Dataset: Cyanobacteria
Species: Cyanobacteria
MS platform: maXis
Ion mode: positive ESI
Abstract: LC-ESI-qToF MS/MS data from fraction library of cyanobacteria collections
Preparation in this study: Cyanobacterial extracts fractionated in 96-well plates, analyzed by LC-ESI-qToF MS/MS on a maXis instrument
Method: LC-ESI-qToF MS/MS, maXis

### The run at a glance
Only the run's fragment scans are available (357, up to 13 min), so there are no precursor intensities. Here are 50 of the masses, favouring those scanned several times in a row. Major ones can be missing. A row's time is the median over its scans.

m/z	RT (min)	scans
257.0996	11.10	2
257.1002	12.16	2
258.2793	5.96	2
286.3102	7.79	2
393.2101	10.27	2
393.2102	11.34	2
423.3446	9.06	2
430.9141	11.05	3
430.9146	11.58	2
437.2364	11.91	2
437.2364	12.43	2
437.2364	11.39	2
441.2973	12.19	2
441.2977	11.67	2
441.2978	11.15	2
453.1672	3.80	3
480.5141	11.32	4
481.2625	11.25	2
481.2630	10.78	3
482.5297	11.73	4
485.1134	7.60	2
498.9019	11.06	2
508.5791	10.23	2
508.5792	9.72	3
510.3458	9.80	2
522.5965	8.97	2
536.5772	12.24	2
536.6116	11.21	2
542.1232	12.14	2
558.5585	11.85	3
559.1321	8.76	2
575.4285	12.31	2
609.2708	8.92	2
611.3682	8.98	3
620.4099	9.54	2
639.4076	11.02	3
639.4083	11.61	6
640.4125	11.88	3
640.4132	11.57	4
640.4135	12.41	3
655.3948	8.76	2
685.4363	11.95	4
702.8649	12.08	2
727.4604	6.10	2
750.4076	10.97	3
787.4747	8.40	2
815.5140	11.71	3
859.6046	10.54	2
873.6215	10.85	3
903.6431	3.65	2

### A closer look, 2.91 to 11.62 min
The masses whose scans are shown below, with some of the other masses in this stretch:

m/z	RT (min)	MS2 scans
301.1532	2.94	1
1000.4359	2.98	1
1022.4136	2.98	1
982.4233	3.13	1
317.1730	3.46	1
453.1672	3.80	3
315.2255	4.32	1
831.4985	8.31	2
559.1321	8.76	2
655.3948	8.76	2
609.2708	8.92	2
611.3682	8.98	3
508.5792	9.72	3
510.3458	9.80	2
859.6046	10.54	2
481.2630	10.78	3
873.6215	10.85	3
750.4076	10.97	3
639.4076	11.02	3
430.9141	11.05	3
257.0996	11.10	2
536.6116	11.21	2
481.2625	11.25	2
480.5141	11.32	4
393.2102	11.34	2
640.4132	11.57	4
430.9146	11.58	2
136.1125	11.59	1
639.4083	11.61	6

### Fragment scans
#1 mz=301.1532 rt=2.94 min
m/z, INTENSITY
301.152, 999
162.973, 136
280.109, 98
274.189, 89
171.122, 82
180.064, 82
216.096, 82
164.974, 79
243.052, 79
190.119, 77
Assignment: Composition C15H22N2NaO3+; not identified further. This ion alone may not settle the call.

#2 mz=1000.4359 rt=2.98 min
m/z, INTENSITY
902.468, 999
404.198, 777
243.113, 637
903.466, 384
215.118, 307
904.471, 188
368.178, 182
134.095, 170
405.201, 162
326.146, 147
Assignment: C47H66N7O15S+; most likely C47H65N7O15S as [M+H]+. No structure assigned. Estimated probability 0.73.
Peak assignments:
  m/z 902.468 C47H64N7O11+ (loss of H2O4S)
  m/z 215.118 C13H15N2O+
  m/z 134.095 C9H12N+

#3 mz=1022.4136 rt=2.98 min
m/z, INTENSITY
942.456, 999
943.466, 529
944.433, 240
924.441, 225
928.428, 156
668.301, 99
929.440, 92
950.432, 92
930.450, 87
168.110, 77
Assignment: Elutes with scan 2, and the two masses fit one molecule, C47H65N7O15S, as [M+H]+ there and [M+Na]+ here. That would make the ion C47H65N7NaO15S+.
Peak assignments:
  m/z 942.456 C47H65N7NaO12+ (loss of SO3)

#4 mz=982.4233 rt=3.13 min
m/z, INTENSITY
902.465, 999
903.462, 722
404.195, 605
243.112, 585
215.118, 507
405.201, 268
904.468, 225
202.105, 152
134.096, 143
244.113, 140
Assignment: Tentative composition C47H64N7O14S+. This ion alone may not settle the call. Estimated probability 0.58.
Peak assignments:
  m/z 902.465 C47H64N7O11+ (loss of SO3)
  m/z 215.118 C13H15N2O+
  m/z 134.096 C9H12N+

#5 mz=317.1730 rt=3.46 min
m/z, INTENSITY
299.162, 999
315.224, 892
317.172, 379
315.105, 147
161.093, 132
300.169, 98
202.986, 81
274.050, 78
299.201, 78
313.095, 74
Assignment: Composition C17H26NaO4+; not identified further. This ion alone may not settle the call. Estimated probability 0.94.
Peak assignments:
  m/z 317.172 precursor
  m/z 299.162 C17H24NaO3+ (loss of H2O)
  m/z 161.093 C9H14NaO+

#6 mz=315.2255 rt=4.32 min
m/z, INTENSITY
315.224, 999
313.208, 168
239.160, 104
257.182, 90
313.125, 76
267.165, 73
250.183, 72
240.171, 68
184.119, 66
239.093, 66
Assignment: Tentative composition C14H32N2NaO4+. This ion alone may not settle the call.

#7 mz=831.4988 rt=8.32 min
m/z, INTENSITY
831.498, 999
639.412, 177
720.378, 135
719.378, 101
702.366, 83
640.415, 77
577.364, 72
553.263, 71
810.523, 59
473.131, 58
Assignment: Tentative composition C48H73NaO8P+. This ion alone may not settle the call.

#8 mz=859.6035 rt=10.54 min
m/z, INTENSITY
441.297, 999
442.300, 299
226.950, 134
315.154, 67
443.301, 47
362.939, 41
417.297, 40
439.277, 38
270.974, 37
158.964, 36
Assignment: Composition C52H84NaO8+; not identified further. Estimated probability 0.98. Class: Benzene and substituted derivatives.
Peak assignments:
  m/z 315.154 C17H24NaO4+

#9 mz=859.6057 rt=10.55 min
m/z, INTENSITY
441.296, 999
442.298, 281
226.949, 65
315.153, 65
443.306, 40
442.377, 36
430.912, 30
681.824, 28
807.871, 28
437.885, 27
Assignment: Composition C52H84NaO8+; not identified further. Estimated probability 0.99.
Peak assignments:
  m/z 315.153 C17H24NaO4+

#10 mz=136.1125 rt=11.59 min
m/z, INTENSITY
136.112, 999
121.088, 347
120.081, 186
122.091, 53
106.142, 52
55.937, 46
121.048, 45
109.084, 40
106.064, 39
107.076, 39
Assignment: Tentative composition C9H14N+. This scan alone may not settle the call. Estimated probability 0.86.
Peak assignments:
  m/z 136.112 precursor
  m/z 120.081 C8H10N+ (loss of CH4)
  m/z 106.064 C7H8N+ (loss of C2H6)

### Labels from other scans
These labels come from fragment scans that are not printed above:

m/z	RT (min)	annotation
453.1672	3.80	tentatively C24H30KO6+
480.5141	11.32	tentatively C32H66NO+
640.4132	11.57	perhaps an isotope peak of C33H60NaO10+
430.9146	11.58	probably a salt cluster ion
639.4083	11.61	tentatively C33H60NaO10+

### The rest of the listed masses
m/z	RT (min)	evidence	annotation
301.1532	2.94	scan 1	probably C15H22N2NaO3+
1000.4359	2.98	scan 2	probably C47H65N7O15S [M+H]+
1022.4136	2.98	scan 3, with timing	probably [M+Na]+ of the molecule that gives 1000.4359 (C47H65N7O15S)
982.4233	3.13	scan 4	tentatively C47H64N7O14S+
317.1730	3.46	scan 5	probably C17H26NaO4+
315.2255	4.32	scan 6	tentatively C14H32N2NaO4+
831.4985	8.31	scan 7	tentatively C48H73NaO8P+
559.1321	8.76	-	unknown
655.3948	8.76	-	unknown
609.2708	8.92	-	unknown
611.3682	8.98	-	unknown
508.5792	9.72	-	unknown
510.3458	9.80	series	probably a PEG-type polymer or detergent, in a series with steps of C2H4O
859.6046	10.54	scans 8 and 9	C52H84NaO8+
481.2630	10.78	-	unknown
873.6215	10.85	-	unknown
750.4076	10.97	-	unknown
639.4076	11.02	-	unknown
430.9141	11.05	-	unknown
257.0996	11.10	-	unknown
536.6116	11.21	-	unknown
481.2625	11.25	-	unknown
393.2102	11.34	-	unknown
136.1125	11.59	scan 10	tentatively C9H14N+

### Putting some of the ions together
- At 2.98 min, 2 masses probably come from one molecule, C47H65N7O15S: 1000.4359 [M+H]+ and 1022.4136 [M+Na]+.